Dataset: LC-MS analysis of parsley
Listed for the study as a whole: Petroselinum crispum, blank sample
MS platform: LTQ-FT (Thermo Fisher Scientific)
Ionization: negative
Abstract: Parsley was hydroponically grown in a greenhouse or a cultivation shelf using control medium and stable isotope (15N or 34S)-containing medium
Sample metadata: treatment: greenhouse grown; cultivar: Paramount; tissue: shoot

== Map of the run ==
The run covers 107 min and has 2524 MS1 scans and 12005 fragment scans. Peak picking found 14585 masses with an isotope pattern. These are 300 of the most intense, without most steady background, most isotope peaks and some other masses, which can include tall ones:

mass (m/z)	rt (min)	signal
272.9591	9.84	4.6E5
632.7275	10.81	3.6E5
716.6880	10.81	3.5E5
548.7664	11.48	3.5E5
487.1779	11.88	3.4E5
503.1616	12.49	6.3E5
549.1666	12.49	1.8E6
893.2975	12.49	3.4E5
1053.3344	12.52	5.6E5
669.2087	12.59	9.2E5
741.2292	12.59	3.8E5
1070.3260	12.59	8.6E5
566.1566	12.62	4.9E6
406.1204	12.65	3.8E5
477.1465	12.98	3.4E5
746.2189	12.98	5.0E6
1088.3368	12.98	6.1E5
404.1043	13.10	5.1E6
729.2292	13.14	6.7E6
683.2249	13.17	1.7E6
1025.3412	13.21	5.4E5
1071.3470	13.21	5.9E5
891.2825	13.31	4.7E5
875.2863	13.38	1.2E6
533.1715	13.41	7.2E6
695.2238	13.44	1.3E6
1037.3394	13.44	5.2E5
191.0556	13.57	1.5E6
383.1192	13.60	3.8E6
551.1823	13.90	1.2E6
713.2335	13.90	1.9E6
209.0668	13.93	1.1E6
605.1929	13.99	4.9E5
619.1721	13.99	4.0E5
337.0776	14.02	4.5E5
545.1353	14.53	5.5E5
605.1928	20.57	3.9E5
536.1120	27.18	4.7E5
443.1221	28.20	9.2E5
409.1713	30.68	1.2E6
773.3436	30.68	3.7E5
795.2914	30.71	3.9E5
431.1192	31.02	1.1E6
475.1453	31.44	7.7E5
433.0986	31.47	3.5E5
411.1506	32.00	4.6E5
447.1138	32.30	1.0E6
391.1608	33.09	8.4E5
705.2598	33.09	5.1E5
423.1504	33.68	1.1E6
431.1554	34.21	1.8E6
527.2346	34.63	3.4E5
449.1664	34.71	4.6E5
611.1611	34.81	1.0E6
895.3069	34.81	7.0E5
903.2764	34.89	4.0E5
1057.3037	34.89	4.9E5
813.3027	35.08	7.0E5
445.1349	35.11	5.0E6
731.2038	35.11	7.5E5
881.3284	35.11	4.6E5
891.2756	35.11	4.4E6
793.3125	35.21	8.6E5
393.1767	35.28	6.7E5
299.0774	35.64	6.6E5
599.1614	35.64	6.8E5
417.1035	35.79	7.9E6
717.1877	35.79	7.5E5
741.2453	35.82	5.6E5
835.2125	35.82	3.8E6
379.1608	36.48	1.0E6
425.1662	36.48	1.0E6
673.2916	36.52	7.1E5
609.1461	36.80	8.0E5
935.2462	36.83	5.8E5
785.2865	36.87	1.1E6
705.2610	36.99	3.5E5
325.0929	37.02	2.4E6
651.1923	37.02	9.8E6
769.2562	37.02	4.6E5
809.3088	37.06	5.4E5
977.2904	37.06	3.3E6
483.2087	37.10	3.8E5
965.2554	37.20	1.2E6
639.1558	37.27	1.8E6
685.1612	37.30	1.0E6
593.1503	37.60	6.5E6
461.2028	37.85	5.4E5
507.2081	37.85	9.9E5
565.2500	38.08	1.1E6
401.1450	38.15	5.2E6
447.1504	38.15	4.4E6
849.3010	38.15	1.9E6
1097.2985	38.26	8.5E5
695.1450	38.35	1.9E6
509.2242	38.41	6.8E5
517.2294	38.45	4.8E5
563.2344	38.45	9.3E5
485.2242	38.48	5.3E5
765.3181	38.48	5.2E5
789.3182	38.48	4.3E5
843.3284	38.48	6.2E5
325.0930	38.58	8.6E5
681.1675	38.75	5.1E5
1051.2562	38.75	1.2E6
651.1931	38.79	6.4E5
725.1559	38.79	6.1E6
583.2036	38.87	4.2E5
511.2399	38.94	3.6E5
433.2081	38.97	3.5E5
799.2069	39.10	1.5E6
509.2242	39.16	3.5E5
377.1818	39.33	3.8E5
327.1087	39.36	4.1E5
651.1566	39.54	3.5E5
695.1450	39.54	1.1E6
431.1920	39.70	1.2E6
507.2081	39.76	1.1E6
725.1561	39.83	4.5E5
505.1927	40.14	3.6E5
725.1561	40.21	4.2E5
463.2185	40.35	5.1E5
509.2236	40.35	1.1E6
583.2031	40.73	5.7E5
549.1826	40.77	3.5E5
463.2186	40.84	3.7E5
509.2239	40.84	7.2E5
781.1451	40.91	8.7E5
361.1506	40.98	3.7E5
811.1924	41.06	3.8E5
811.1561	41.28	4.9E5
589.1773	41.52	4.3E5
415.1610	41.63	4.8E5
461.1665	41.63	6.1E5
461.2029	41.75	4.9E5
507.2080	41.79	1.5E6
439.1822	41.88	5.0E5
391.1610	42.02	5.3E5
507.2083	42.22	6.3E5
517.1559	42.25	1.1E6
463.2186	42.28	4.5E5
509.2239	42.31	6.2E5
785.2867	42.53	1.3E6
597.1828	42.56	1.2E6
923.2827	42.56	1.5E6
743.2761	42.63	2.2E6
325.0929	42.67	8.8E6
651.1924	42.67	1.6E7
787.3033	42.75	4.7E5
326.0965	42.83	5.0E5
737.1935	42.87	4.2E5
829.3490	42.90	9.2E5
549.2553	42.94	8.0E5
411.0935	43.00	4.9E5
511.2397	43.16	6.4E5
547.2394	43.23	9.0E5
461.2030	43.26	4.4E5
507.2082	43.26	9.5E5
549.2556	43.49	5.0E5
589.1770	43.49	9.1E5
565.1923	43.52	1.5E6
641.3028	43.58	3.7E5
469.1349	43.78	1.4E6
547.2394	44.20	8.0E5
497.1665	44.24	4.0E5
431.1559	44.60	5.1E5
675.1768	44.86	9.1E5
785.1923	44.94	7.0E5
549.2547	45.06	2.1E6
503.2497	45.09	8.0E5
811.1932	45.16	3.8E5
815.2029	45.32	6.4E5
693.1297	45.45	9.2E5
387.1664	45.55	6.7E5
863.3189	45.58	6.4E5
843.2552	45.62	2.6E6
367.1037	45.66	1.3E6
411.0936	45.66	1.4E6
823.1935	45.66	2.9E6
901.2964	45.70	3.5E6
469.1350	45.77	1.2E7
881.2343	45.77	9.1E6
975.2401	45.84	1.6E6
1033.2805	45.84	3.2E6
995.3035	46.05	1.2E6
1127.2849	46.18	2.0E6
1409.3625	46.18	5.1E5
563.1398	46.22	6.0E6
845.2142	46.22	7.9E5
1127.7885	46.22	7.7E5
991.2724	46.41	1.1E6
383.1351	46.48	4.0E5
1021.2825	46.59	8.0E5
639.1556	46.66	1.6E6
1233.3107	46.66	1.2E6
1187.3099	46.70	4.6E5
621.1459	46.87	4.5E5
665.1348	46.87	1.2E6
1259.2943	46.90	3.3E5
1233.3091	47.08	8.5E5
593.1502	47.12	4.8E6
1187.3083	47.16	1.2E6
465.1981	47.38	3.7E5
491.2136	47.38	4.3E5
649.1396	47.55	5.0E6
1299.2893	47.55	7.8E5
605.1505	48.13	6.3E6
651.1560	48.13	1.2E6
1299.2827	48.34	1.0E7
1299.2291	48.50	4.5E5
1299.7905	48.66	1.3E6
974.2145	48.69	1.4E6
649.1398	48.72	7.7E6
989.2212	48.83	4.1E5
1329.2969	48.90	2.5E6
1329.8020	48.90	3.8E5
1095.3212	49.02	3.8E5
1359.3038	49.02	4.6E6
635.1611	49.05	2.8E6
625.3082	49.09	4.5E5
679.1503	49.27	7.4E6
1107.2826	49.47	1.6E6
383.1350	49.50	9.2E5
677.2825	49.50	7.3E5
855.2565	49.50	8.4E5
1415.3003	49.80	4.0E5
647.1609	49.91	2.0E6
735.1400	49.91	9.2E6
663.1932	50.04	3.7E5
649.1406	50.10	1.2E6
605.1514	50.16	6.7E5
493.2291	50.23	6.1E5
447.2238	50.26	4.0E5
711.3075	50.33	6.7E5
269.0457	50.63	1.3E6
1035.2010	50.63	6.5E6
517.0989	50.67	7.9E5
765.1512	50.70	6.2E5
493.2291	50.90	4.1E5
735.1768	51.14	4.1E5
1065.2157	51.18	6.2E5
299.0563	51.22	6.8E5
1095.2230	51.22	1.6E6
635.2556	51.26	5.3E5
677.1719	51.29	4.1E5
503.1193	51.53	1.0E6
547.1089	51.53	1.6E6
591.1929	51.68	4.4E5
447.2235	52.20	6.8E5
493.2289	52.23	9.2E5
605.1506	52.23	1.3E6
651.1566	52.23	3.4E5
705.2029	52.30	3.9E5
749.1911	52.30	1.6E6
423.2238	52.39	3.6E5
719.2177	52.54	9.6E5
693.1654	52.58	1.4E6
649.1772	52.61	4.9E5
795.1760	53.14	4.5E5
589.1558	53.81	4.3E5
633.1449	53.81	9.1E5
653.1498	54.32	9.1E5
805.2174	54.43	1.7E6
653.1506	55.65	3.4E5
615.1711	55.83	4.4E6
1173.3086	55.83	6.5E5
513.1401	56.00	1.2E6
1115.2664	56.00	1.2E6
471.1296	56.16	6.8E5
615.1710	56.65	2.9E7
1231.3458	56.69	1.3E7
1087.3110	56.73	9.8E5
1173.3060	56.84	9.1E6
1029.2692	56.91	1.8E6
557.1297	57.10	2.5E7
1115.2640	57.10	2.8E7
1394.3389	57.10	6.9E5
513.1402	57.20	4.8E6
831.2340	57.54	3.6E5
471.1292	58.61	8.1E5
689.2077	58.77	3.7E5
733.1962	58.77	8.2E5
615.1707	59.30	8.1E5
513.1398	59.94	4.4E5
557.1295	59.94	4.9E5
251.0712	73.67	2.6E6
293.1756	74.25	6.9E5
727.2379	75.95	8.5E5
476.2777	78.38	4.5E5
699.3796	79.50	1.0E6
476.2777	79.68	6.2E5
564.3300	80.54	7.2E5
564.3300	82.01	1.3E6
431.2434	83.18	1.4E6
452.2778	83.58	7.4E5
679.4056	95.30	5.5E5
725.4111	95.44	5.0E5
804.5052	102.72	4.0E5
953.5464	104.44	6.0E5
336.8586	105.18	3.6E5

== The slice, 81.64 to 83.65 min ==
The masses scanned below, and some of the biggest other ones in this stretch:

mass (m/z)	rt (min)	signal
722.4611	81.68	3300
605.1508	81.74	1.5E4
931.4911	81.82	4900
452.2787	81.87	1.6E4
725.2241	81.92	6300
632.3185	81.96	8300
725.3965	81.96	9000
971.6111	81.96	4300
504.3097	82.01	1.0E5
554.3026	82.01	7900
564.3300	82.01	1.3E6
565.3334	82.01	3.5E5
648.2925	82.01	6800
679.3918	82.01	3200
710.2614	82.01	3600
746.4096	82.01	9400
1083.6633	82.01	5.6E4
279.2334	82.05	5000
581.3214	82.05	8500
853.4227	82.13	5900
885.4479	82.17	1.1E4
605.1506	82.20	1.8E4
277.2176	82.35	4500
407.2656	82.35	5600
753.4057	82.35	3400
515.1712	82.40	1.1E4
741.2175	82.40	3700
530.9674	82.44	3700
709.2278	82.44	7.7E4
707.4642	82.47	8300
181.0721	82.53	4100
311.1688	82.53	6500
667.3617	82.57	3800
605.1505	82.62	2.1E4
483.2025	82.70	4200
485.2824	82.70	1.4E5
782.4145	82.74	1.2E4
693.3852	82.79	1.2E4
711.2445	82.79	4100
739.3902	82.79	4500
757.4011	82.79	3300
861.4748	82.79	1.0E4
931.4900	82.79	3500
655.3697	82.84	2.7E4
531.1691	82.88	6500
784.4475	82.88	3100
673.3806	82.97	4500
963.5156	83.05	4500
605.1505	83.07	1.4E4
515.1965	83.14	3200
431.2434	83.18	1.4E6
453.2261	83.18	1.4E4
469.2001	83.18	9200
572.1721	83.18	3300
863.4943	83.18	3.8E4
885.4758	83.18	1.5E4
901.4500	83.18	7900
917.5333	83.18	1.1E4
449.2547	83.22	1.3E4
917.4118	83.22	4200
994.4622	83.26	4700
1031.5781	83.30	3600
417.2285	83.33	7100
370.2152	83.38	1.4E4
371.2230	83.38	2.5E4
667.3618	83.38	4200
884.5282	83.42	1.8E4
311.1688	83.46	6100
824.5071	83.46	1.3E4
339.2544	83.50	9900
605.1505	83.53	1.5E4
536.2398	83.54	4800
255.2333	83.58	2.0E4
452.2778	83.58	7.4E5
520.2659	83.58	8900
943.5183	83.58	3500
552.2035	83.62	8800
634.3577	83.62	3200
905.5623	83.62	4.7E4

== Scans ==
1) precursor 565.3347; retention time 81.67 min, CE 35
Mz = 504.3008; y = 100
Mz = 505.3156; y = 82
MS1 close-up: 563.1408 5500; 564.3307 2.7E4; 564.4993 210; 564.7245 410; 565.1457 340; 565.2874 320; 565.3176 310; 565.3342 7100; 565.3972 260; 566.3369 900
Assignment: Best ion formula, uncertain: C27H51NO9P-. The selected precursor is its M+1 isotope peak.

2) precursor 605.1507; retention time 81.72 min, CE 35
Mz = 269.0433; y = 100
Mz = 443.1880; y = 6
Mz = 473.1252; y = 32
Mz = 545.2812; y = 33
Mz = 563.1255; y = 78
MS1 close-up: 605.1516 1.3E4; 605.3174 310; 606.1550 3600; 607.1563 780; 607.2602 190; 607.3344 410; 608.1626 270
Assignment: Best ion formula, uncertain: C28H29O15-.

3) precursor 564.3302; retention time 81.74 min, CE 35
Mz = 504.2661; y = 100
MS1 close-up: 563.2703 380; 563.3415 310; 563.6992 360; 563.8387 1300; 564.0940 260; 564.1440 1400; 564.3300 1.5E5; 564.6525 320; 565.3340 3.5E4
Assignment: Best ion formula, uncertain: C27H51NO9P-. A better scan would help confirm this. Some main peaks are unassigned, so the spectrum may be mixed.

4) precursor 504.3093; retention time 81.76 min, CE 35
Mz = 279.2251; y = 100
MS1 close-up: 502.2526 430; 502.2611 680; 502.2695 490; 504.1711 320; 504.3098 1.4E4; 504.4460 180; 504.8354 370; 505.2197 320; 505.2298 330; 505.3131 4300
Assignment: Best ion formula, uncertain: C25H47NO7P-. This ion alone may not settle the call. Confidence 0.59.

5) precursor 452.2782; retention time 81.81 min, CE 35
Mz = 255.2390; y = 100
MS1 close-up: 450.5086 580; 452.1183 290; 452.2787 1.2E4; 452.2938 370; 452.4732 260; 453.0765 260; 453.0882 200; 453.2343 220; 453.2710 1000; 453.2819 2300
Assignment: Best ion formula, uncertain: C21H43NO7P-. A better scan would help confirm this.

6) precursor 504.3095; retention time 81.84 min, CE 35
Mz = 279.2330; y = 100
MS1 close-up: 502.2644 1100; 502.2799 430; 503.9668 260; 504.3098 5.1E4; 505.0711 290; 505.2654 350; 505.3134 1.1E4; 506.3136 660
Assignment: Best ion formula, uncertain: C25H47NO7P-. This ion alone may not settle the call. Confidence 0.71.
Peak formulas, by exact mass: 279.2330 C18H31O2-

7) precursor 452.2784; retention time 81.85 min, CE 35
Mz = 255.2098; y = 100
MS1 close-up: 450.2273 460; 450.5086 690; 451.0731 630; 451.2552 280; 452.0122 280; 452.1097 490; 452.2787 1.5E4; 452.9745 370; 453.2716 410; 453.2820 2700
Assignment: Best ion formula, uncertain: C21H43NO7P-. A better scan would help confirm this.

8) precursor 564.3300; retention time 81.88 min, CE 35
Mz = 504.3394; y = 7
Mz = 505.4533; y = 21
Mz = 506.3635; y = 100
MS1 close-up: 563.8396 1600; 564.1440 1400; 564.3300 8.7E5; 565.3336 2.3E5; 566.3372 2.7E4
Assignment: Best ion formula, uncertain: C27H51NO9P-. A better scan would help confirm this. Some main peaks are unassigned, so the spectrum may be mixed.

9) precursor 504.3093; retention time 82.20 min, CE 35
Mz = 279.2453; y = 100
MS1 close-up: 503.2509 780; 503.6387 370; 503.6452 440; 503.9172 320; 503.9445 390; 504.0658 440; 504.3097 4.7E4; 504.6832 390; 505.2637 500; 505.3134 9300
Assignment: Best ion formula, uncertain: C25H47NO7P-. This ion alone may not settle the call. Confidence 0.73.

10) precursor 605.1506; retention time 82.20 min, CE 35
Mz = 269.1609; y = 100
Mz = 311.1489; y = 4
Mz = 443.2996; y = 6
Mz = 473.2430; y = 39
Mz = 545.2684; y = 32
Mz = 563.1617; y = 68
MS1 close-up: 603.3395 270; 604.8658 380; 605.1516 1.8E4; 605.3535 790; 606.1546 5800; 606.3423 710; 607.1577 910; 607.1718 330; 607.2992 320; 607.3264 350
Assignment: Best ion formula, uncertain: C28H29O15-. Some main peaks are unassigned, so the spectrum may be mixed.

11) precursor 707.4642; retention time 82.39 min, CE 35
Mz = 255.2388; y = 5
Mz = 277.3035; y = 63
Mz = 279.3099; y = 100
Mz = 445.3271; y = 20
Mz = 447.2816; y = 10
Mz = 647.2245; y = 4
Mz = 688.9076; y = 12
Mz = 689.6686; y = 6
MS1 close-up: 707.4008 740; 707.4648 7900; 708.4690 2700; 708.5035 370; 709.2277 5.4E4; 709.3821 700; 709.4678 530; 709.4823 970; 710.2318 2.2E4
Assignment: Best ion formula, uncertain: C40H68O8P-. A better scan would help confirm this. Some main peaks are unassigned, so the spectrum may be mixed.

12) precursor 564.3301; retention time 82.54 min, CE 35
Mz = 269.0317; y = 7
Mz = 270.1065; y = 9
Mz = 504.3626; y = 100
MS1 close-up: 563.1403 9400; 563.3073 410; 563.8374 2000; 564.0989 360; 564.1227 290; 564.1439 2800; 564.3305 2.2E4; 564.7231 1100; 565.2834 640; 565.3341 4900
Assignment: Best ion formula, uncertain: C27H51NO9P-. A better scan would help confirm this. Some main peaks are unassigned, so the spectrum may be mixed.

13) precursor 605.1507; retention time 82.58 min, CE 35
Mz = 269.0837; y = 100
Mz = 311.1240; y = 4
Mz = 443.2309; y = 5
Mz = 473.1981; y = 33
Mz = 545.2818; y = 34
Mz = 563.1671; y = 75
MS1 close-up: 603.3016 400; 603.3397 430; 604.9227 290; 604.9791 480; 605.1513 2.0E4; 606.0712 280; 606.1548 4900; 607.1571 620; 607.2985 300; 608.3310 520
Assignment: Best ion formula, uncertain: C28H29O15-. A better scan would help confirm this. Some main peaks are unassigned, so the spectrum may be mixed.

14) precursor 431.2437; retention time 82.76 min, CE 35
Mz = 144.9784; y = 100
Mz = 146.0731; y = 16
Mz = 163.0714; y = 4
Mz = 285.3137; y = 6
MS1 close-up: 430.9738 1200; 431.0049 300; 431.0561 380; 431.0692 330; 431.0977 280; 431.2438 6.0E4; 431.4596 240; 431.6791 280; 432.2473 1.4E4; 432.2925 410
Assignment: Candidate ion formulas, none certain: C25H35O6-, score 0.87. Top candidate: [M-H]- of C25H36O6.

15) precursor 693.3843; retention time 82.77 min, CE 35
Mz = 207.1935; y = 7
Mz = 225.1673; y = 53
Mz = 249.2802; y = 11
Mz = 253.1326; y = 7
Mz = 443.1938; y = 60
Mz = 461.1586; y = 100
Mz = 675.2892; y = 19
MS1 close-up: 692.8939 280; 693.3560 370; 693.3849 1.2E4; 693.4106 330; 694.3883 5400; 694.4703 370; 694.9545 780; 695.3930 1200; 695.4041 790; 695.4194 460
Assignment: Best ion formula, uncertain: C37H57O12-. A better scan would help confirm this. Some main peaks are unassigned, so the spectrum may be mixed.

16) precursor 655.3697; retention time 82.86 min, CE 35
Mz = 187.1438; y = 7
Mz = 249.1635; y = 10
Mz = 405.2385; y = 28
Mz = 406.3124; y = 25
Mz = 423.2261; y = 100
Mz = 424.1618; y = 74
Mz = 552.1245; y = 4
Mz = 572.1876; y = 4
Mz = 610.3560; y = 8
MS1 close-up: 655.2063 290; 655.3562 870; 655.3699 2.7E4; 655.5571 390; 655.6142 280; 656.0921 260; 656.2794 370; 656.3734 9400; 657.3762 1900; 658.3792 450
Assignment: Unknown.

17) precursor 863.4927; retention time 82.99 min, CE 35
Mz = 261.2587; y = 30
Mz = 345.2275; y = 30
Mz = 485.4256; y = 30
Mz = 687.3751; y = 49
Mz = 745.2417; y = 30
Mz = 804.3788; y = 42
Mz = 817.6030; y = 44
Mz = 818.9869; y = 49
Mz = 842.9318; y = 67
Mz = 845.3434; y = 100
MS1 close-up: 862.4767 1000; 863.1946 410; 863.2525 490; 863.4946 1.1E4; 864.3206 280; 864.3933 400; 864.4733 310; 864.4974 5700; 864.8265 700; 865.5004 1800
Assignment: Best ion formula, uncertain: C43H76O15P-. Some main peaks are unassigned, so the spectrum may be mixed.

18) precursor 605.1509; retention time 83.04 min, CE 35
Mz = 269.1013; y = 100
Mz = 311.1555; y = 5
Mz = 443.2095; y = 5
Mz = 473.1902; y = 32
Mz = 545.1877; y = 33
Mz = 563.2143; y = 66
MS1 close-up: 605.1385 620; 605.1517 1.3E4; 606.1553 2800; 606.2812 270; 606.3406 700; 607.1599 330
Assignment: Best ion formula, uncertain: C28H29O15-. A better scan would help confirm this. Some main peaks are unassigned, so the spectrum may be mixed.

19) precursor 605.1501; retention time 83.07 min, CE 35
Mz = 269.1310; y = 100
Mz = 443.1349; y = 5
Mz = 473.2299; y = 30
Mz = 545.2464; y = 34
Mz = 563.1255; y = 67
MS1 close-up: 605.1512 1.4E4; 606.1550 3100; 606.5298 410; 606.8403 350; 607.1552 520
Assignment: Best ion formula, uncertain: C28H29O15-. A better scan would help confirm this. Some main peaks are unassigned, so the spectrum may be mixed.

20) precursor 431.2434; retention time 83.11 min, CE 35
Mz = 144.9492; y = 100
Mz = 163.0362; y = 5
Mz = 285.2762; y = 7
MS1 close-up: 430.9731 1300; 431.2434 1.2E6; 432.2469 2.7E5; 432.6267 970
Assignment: Best ion formula, uncertain: C25H35O6-. A better scan would help confirm this. Some main peaks are unassigned, so the spectrum may be mixed.

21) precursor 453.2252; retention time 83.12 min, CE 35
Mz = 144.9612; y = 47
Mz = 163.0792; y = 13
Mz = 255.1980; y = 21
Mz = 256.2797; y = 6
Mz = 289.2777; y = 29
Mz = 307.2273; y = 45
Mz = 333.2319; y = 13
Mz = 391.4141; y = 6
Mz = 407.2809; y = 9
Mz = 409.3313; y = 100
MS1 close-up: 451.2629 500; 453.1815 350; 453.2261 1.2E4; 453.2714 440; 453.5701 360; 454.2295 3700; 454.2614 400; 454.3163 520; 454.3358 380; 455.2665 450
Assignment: Appears at about the same time as scan 20, and together they fit one molecule, C25H36O6, as [M-H]- there and [M+Na-2H]- here. So this ion is probably C25H34NaO6-.

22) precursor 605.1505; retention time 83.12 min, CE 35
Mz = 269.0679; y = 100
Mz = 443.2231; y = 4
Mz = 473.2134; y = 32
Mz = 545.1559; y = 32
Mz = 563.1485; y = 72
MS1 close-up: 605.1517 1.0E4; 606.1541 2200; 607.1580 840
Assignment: Best ion formula, uncertain: C28H29O15-. A better scan would help confirm this.

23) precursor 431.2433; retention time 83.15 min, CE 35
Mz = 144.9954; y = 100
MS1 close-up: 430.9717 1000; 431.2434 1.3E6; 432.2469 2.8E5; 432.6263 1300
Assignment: Best ion formula, uncertain: C25H35O6-. A better scan would help confirm this. Some main peaks are unassigned, so the spectrum may be mixed.

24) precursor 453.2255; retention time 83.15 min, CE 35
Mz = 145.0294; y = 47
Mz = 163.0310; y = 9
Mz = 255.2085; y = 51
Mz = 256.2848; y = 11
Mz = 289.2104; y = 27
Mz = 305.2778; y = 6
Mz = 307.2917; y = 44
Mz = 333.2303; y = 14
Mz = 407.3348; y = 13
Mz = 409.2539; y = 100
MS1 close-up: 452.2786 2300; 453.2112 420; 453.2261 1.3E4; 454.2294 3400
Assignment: Comes out with scan 20, and the two masses fit one molecule, C25H36O6, as [M-H]- there and [M+Na-2H]- here. The ion is then C25H34NaO6-.

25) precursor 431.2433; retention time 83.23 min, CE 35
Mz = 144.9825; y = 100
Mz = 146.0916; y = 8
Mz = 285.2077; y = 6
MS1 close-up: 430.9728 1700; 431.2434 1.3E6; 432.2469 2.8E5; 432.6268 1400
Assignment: Best ion formula, uncertain: C25H35O6-. A better scan would help confirm this. Some main peaks are unassigned, so the spectrum may be mixed.

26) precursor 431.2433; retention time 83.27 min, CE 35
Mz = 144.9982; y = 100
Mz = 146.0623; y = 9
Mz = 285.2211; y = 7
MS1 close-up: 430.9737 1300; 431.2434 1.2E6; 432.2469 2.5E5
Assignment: Best ion formula, uncertain: C25H35O6-. A better scan would help confirm this. Some main peaks are unassigned, so the spectrum may be mixed.

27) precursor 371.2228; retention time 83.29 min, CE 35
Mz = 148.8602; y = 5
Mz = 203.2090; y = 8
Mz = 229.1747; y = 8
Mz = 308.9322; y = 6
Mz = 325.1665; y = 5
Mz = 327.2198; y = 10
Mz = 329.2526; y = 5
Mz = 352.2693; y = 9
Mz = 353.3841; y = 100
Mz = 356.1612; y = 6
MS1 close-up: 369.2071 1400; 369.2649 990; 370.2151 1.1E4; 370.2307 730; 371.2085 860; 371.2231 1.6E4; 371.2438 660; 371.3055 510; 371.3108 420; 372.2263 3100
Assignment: Best ion formula, uncertain: C23H31O4-. A better scan would help confirm this. Some main peaks are unassigned, so the spectrum may be mixed.

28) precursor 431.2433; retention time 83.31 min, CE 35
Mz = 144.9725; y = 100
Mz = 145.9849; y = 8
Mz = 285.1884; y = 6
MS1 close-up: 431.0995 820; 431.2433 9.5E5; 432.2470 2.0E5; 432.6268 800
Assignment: Best ion formula, uncertain: C25H35O6-. A better scan would help confirm this. Some main peaks are unassigned, so the spectrum may be mixed.

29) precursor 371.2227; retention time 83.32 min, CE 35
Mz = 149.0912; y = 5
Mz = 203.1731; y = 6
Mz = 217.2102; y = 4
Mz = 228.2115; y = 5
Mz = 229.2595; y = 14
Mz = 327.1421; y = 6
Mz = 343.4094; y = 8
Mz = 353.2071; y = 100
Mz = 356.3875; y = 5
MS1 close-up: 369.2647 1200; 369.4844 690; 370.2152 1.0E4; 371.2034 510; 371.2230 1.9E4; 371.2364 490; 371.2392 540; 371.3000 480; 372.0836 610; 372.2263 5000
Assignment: Best ion formula, uncertain: C23H31O4-.

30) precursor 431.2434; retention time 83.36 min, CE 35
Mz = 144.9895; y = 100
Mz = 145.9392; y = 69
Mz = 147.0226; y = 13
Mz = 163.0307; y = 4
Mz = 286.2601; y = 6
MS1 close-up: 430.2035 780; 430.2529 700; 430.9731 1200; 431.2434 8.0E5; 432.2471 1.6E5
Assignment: Best ion formula, uncertain: C25H35O6-. A better scan would help confirm this. Some main peaks are unassigned, so the spectrum may be mixed.

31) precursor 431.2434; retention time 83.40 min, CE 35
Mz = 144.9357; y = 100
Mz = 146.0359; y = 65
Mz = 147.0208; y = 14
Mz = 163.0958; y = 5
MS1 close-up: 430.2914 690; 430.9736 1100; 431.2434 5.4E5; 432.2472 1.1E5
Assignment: Best ion formula, uncertain: C25H35O6-. A better scan would help confirm this. Some main peaks are unassigned, so the spectrum may be mixed.

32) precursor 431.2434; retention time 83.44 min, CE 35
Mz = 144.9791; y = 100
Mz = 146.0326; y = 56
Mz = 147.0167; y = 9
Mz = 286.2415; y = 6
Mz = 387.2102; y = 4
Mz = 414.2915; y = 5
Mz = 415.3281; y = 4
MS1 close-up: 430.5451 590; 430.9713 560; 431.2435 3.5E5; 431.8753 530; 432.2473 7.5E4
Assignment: Best ion formula, uncertain: C25H35O6-. A better scan would help confirm this.

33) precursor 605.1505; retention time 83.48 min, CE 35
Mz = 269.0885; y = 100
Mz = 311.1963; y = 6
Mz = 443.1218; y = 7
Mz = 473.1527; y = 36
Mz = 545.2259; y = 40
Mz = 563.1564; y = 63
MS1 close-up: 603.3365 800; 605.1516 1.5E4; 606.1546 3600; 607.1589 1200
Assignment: Best ion formula, uncertain: C28H29O15-. A better scan would help confirm this. Some main peaks are unassigned, so the spectrum may be mixed.

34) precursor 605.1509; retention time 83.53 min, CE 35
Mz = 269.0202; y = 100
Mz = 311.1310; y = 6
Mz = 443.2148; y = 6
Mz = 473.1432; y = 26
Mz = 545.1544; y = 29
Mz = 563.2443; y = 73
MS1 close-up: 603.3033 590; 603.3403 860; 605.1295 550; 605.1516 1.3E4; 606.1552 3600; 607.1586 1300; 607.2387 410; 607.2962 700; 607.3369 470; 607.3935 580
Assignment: Best ion formula, uncertain: C28H29O15-. A better scan would help confirm this. Some main peaks are unassigned, so the spectrum may be mixed.

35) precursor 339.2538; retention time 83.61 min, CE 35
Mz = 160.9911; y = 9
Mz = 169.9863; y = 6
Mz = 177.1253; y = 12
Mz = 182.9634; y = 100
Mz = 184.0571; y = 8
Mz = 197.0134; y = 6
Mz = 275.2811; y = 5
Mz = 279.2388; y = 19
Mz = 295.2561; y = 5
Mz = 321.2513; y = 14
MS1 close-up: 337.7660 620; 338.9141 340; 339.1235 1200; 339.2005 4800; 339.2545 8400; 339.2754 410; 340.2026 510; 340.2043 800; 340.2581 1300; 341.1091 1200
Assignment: Best ion formula, uncertain: C20H35O4-. A better scan would help confirm this. Some main peaks are unassigned, so the spectrum may be mixed.

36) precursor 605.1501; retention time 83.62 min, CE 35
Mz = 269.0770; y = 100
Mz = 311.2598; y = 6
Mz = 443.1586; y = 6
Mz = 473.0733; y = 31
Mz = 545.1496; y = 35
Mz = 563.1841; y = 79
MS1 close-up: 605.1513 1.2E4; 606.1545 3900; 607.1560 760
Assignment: Composition C28H29O15-; not identified further. A better scan would help confirm this. Some main peaks are unassigned, so the spectrum may be mixed.

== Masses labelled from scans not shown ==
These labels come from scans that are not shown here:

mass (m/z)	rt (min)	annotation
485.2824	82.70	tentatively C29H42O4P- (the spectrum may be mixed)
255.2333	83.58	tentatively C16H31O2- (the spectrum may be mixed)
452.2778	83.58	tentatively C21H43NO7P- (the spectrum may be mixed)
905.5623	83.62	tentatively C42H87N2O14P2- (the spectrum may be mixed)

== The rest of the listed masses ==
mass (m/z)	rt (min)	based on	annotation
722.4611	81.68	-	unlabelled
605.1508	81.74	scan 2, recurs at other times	tentatively C28H29O15- (perhaps background, or a peak's tail)
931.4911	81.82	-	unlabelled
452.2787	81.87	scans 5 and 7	tentatively C21H43NO7P-
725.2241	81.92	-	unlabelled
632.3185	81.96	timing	probably [M+HCOO+HCOONa]- of the molecule that gives 564.3300 (tentatively C26H50NO7P)
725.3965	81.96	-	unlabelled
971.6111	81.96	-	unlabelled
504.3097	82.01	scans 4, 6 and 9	tentatively C25H47NO7P-
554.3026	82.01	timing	probably [M+Cl]- of the molecule that gives 564.3300 (tentatively C26H50NO7P)
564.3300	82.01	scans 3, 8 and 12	tentatively C27H51NO9P- (the spectrum may be mixed), which with 554.3026, 581.3214 and 632.3185 fits [M+HCOO]- of C26H50NO7P
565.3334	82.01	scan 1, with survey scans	probably an isotope peak of 564.3300
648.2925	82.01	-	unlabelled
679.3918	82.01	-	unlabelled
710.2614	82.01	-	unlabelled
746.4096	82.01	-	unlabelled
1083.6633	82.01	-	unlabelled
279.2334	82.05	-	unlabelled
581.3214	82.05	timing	probably [M+NO3]- of the molecule that gives 564.3300 (tentatively C26H50NO7P)
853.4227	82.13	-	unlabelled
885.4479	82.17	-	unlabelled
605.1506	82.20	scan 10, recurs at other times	tentatively C28H29O15- (the spectrum may be mixed) (perhaps background, or a peak's tail)
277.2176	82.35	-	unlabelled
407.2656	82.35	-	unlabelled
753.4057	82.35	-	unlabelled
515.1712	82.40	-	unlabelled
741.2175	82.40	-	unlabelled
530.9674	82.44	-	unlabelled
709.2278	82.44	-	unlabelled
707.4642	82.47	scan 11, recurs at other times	tentatively C40H68O8P- (the spectrum may be mixed) (perhaps background, or a peak's tail)
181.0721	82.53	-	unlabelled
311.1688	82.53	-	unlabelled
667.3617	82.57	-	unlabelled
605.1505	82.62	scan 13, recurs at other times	tentatively C28H29O15- (the spectrum may be mixed) (perhaps background, or a peak's tail)
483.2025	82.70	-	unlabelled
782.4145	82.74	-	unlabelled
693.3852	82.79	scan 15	tentatively C37H57O12- (the spectrum may be mixed)
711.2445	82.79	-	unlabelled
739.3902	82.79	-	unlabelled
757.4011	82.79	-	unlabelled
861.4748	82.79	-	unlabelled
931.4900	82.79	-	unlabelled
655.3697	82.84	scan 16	unlabelled
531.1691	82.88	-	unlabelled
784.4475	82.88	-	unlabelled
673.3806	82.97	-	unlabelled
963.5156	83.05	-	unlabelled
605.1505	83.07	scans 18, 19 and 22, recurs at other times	tentatively C28H29O15- (the spectrum may be mixed) (perhaps background, or a peak's tail)
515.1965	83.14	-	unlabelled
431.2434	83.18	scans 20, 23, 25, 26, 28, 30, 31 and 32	tentatively C25H35O6- (the spectrum may be mixed)
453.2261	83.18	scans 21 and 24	tentatively C25H34NaO6- (the spectrum may be mixed)
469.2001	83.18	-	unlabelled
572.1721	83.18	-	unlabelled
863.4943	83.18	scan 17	tentatively C43H76O15P- (the spectrum may be mixed)
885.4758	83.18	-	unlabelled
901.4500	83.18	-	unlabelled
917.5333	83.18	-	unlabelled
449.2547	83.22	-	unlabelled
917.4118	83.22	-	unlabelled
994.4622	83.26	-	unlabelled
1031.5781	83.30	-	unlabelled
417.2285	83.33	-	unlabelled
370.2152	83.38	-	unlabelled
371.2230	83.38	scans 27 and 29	tentatively C23H31O4- (the spectrum may be mixed)
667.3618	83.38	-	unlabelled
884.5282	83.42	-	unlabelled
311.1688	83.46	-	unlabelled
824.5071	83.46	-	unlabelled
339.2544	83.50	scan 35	tentatively C20H35O4- (the spectrum may be mixed)
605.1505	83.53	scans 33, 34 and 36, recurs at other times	tentatively C28H29O15- (the spectrum may be mixed) (perhaps background, or a peak's tail)
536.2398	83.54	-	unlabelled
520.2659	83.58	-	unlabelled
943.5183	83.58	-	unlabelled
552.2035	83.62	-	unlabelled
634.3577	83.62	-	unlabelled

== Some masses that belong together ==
- At 82.01 min, 4 masses probably come from one molecule, C26H50NO7P: 564.3300 [M+HCOO]-, 554.3026 [M+Cl]-, 581.3214 [M+NO3]- and 632.3185 [M+HCOO+HCOONa]-.